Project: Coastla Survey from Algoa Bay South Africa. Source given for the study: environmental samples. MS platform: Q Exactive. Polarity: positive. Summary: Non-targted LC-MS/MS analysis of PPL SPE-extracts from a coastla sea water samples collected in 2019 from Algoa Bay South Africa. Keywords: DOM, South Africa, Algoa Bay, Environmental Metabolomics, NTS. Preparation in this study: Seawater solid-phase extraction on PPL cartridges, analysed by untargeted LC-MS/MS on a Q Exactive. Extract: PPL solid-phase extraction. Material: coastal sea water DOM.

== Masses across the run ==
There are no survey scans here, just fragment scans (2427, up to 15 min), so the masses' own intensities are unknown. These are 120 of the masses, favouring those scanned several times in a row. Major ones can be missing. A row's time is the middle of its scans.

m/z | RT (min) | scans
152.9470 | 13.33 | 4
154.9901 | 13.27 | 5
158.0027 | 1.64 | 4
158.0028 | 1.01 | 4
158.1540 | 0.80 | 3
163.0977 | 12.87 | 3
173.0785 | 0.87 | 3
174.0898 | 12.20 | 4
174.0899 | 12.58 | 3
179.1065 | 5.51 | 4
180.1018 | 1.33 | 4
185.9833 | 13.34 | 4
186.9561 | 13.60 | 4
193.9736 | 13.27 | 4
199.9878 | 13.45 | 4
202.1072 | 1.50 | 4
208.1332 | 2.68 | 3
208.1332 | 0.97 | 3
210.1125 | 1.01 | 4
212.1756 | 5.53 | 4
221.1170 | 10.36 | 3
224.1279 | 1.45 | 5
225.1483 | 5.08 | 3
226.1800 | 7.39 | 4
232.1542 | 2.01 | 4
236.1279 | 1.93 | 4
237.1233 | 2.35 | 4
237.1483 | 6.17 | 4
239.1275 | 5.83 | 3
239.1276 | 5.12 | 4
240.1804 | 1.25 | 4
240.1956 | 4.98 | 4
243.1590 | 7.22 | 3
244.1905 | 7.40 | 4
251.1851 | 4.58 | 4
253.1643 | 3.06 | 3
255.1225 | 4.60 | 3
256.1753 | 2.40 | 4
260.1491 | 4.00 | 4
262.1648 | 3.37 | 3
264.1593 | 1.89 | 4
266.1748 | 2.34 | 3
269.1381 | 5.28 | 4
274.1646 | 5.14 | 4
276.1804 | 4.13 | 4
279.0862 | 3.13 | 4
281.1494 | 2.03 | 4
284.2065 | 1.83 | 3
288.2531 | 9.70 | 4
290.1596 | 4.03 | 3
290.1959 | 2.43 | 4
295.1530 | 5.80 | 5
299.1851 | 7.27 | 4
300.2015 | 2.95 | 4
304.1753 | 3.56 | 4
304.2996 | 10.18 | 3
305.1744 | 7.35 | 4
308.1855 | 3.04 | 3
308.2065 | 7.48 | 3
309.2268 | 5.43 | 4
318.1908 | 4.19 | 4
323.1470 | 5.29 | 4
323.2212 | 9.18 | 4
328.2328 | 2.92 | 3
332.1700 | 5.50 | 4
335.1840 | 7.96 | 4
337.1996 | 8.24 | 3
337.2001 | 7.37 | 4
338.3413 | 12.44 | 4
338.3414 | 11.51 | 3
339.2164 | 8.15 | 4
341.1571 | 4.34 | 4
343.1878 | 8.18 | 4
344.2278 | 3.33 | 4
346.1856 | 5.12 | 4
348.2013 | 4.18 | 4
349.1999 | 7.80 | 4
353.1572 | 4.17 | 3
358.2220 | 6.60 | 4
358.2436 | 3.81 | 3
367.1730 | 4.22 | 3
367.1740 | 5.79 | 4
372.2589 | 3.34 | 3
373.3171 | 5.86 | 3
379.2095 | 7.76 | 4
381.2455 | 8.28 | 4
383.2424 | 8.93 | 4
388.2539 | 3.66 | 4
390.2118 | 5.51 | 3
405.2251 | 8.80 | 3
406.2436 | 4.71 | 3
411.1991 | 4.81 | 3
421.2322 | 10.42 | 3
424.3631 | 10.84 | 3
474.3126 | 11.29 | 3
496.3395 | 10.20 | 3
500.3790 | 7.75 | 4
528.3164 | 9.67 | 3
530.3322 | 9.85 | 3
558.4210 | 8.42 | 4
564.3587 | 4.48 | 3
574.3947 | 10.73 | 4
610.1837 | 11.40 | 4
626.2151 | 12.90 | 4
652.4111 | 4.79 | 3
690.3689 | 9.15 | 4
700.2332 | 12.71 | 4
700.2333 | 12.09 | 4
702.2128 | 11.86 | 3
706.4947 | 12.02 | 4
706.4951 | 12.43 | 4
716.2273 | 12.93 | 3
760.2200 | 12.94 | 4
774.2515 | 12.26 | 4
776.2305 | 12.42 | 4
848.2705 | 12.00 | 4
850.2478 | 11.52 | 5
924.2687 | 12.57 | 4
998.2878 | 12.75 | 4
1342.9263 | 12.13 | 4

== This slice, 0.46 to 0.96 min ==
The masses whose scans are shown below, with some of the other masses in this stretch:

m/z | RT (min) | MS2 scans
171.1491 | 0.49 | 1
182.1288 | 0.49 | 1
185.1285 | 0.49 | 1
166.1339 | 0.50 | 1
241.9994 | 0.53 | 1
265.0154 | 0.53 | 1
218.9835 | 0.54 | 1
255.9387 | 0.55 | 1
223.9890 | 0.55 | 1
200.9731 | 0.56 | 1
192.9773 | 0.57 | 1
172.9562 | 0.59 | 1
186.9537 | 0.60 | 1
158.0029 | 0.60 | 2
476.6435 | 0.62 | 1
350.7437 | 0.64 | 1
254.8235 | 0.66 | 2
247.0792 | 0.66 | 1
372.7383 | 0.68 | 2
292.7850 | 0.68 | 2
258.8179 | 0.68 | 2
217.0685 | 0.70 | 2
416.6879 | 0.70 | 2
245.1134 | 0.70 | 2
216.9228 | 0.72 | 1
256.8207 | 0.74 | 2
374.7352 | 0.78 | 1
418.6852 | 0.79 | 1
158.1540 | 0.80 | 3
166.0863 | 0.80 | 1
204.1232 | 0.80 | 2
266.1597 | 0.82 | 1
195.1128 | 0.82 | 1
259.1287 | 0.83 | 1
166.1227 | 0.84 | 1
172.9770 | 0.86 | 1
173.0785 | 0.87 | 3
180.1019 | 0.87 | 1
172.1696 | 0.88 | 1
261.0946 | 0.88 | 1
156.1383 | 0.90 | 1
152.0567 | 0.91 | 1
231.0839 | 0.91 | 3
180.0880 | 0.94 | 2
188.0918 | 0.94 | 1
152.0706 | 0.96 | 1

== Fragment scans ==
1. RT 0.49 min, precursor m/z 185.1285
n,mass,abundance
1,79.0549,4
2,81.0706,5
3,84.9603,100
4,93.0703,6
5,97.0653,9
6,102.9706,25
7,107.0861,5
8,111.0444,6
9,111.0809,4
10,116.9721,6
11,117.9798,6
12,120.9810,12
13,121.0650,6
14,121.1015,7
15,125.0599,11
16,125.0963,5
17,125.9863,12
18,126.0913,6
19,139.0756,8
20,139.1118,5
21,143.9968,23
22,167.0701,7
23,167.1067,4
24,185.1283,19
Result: Tentative composition C9H17N2O2+. A better scan would help confirm this. Some main peaks are unassigned, so the spectrum may be mixed.

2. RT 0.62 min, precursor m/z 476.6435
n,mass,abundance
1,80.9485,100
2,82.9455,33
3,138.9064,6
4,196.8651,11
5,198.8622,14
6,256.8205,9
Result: Reads as inorganic or metal-containing ion.

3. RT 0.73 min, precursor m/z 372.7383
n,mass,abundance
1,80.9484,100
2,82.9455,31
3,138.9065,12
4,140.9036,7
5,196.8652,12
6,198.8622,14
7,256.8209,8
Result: Reads as inorganic or metal-containing ion.

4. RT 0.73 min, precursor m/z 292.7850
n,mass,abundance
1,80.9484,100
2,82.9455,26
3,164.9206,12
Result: Reads as inorganic or metal-containing ion.

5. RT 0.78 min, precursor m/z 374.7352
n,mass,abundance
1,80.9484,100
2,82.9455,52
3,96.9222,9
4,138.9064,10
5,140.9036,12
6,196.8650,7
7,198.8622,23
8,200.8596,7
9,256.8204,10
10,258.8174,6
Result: Reads as inorganic or metal-containing ion.

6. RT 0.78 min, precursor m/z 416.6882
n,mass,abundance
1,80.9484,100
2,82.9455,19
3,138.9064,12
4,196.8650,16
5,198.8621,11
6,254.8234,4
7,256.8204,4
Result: Reads as inorganic or metal-containing ion.

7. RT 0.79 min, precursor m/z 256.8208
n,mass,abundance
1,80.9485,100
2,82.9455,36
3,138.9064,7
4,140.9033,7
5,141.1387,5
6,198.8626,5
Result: Reads as inorganic or metal-containing ion.

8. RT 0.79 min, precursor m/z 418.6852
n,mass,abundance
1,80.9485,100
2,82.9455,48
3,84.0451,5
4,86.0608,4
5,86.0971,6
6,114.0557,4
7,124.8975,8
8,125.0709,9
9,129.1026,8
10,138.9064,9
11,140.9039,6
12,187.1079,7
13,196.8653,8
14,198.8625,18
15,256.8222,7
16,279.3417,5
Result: Reads as inorganic or metal-containing ion.

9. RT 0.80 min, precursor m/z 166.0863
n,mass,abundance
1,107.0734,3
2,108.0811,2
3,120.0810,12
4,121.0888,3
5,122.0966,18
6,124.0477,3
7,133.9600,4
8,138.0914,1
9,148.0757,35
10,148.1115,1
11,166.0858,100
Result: C9H12NO2+; most likely C9H11NO2 as [M+H]+. No structure assigned.
Peak assignments:
- 108.0811: C7H10N+ (loss of C2H2O2)
- 120.0810: C8H10N+ (loss of CH2O2)
- 122.0966: C8H12N+ (loss of CO2)
- 138.0914: C8H12NO+ (loss of CO)
- 148.0757: C9H10NO+ (loss of H2O)
- 166.0858: precursor

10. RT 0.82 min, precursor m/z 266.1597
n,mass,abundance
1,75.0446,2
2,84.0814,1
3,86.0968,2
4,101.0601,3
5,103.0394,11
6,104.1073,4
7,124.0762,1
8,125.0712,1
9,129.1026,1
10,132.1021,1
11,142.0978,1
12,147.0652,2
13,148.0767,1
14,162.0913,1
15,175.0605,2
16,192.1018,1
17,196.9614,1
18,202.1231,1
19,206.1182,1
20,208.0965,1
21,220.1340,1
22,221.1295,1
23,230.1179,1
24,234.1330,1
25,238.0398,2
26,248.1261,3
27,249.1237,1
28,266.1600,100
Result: Ranked ion formulas (unconfirmed): C11H24NO6+ 0.58. If C11H24NO6+: assigned product ions: 162.0913 C10H12NO+, 147.0652 C6H11O4+, 103.0394 C4H7O3+, 101.0601 C5H9O2+, 75.0446 C3H7O2+. Mass differences fit C6H10O5 to 104.1073, C6H12O6 to 86.0968.

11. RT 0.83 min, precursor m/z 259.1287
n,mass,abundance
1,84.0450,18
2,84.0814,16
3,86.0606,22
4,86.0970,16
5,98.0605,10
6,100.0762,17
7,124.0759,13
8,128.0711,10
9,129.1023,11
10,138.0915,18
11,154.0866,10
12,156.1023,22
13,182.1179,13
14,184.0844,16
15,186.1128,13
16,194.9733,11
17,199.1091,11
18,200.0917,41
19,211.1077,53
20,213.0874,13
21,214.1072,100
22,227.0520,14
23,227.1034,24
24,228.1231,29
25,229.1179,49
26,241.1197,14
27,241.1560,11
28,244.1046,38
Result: C11H19N2O5+; most likely C11H18N2O5 as [M+H]+. No structure assigned.
Peak assignments:
- 84.0450: C4H6NO+
- 84.0814: C5H10N+
- 86.0606: C4H8NO+
- 86.0970: C5H12N+
- 98.0605: C5H8NO+
- 100.0762: C5H10NO+
- 124.0759: C7H10NO+
- 128.0711: C6H10NO2+
- 129.1023: C6H13N2O+
- 138.0915: C8H12NO+
- 154.0866: C8H12NO2+
- 156.1023: C8H14NO2+
- 182.1179: C10H16NO2+ (loss of CH3NO3)
- 184.0844: C8H12N2O3+•
- 186.1128: C9H16NO3+ (loss of C2H3NO2)
- 199.1091: C9H15N2O3+ (loss of C2H4O2)
- 200.0917: C9H14NO4+ (loss of C2H5NO)
- 211.1077: C10H15N2O3+ (loss of CH4O2)
- 213.0874: C9H13N2O4+ (loss of C2H6O)
- 214.1072: C10H16NO4+ (loss of CH3NO)
- 227.1034: C10H15N2O4+ (loss of CH4O)
- 229.1179: C10H17N2O4+ (loss of CH2O)
- 241.1197: C11H17N2O4+ (loss of H2O)

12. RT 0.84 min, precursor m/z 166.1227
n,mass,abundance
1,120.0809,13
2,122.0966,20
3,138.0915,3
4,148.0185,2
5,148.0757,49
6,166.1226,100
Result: The ion is C10H16NO+.

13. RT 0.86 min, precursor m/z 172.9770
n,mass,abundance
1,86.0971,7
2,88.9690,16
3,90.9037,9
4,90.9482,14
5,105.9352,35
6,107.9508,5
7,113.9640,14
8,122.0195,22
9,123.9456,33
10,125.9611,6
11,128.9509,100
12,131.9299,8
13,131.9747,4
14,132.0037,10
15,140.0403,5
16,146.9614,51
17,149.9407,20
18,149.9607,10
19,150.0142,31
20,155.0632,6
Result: Reads as inorganic or metal-containing ion.

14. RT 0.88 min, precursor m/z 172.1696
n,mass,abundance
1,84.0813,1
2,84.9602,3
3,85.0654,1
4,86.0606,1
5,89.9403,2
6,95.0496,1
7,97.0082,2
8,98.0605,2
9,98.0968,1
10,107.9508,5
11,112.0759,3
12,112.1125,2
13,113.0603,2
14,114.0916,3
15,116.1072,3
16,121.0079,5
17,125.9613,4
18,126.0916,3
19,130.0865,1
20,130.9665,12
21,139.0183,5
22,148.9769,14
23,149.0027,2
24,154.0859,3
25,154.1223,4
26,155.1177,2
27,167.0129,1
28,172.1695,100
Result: Tentative composition C10H22NO+.

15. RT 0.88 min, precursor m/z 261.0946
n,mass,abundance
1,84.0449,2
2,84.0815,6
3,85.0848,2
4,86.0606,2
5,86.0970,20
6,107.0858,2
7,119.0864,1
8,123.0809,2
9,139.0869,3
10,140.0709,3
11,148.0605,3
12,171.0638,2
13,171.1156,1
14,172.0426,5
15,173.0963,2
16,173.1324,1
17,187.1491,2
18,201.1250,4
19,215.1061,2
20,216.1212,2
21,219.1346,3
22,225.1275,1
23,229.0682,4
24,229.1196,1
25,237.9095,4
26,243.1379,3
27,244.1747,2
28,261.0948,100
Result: Mass differences fit CH4O to 229.0682. Low-mass fragments fit 173.1324 C13H17+, 140.0709 C7H10NO2+, 139.0869 C7H11N2O+, 107.0858 C8H11+, 86.0970 C5H12N+, 86.0606 C4H8NO+, 84.0449 C4H6NO+.

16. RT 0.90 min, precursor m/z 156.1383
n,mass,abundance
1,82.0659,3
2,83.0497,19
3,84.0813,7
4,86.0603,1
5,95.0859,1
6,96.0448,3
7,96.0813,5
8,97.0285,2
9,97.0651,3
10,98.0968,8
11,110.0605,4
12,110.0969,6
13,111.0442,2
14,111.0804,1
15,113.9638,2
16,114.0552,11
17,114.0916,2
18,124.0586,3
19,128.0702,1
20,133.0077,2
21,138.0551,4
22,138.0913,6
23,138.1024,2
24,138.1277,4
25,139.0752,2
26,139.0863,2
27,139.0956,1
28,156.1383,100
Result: C9H18NO+; most likely C9H17NO as [M+H]+. No structure assigned.
Peak assignments:
- 82.0659: C5H8N+ (loss of C4H10O)
- 83.0497: C5H7O+ (loss of C4H11N)
- 84.0813: C5H10N+ (loss of C4H8O)
- 86.0603: C4H8NO+ (loss of C5H10)
- 95.0859: C7H11+ (loss of C2H7NO)
- 96.0813: C6H10N+ (loss of C3H8O)
- 97.0651: C6H9O+ (loss of C3H9N)
- 98.0968: C6H12N+ (loss of C3H6O)
- 110.0969: C7H12N+ (loss of C2H6O)
- 111.0804: C7H11O+ (loss of C2H7N)
- 114.0916: C6H12NO+ (loss of C3H6)
- 138.1277: C9H16N+ (loss of H2O)
- 156.1383: precursor

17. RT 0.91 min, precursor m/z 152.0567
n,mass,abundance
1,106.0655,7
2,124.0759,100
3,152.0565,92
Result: The ion is C5H6N5O+.

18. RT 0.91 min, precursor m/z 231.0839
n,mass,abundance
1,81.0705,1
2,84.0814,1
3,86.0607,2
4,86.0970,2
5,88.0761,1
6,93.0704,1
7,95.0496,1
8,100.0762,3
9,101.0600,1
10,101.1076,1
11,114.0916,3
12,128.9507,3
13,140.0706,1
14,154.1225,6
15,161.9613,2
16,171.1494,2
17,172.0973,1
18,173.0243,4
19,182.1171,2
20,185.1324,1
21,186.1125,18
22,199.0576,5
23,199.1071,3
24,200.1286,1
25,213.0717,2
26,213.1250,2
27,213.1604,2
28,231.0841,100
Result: Mass differences fit CH4O to 199.0576. Low-mass fragments fit 140.0706 C7H10NO2+, 101.0600 C5H9O2+, 100.0762 C5H10NO+, 95.0496 C6H7O+, 93.0704 C7H9+, 88.0761 C4H10NO+, 84.0814 C5H10N+, 81.0705 C6H9+.

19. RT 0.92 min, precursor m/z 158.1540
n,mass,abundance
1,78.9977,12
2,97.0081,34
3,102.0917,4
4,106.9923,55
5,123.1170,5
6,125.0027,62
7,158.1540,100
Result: Tentative composition C9H20NO+. A better scan would help confirm this. Some main peaks are unassigned, so the spectrum may be mixed.

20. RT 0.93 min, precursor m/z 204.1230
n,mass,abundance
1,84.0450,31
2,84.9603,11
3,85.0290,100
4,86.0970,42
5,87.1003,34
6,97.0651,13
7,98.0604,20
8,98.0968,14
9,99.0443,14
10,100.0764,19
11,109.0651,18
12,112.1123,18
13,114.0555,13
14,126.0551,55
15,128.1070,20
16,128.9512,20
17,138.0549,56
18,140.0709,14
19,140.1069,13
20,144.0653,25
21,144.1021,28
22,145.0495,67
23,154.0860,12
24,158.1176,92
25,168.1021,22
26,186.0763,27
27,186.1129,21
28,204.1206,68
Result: The ion is C9H18NO4+.
Peak assignments:
- 84.0450: C4H6NO+
- 85.0290: C4H5O2+
- 86.0970: C5H12N+
- 97.0651: C6H9O+
- 98.0604: C5H8NO+
- 98.0968: C6H12N+
- 99.0443: C5H7O2+
- 100.0764: C5H10NO+
- 109.0651: C7H9O+
- 112.1123: C7H14N+ (loss of C2H4O4)
- 114.0555: C5H8NO2+ (loss of C4H10O2)
- 126.0551: C6H8NO2+
- 128.1070: C7H14NO+ (loss of C2H4O3)
- 138.0549: C7H8NO2+
- 140.0709: C7H10NO2+
- 140.1069: C8H14NO+ (loss of CH2O2 + H2O)
- 144.0653: C6H10NO3+ (loss of C3H8O)
- 144.1021: C7H14NO2+ (loss of C2H4O2)
- 145.0495: C6H9O4+ (loss of C3H9N)
- 154.0860: C8H12NO2+
- 158.1176: C8H16NO2+ (loss of CH2O2)
- 168.1021: C9H14NO2+ (loss of 2 H2O)
- 186.1129: C9H16NO3+ (loss of H2O)

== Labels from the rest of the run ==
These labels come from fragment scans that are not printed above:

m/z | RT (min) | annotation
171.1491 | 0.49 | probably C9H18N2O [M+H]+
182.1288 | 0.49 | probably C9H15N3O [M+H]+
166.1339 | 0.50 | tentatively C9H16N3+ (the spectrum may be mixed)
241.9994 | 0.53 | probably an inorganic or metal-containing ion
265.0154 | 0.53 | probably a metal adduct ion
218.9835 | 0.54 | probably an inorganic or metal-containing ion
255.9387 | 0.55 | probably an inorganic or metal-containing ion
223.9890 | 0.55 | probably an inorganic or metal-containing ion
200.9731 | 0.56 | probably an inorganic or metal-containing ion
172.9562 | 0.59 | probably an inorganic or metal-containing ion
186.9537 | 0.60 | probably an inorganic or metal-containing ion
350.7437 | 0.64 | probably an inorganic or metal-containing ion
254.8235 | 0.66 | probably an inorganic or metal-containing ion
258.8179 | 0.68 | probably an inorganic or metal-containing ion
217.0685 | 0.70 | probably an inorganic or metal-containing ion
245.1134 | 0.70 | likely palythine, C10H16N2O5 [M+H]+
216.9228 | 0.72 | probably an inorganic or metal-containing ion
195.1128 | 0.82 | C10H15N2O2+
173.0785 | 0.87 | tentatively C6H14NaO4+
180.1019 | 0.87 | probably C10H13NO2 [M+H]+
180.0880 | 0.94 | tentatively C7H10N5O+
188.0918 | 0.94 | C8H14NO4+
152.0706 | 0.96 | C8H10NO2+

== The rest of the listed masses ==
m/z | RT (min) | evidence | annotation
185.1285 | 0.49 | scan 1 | tentatively C9H17N2O2+ (the spectrum may be mixed)
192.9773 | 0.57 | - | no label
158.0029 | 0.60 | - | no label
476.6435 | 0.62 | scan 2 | probably an inorganic or metal-containing ion
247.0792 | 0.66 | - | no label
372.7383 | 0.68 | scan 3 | probably an inorganic or metal-containing ion
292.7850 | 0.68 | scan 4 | probably an inorganic or metal-containing ion
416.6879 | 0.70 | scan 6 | probably an inorganic or metal-containing ion
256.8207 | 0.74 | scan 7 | probably an inorganic or metal-containing ion
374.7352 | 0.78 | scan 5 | probably an inorganic or metal-containing ion
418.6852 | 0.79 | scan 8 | probably an inorganic or metal-containing ion
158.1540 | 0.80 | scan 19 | tentatively C9H20NO+ (the spectrum may be mixed)
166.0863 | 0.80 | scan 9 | probably C9H11NO2 [M+H]+
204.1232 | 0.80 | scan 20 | C9H18NO4+
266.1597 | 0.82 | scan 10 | no label
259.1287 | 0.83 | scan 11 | probably C11H18N2O5 [M+H]+
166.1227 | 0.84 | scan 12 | probably C10H16NO+
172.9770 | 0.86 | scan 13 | probably an inorganic or metal-containing ion
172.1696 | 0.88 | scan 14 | tentatively C10H22NO+
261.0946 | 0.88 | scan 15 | no label
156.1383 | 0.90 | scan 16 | probably C9H17NO [M+H]+
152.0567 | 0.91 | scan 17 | probably C5H6N5O+
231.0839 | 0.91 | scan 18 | no label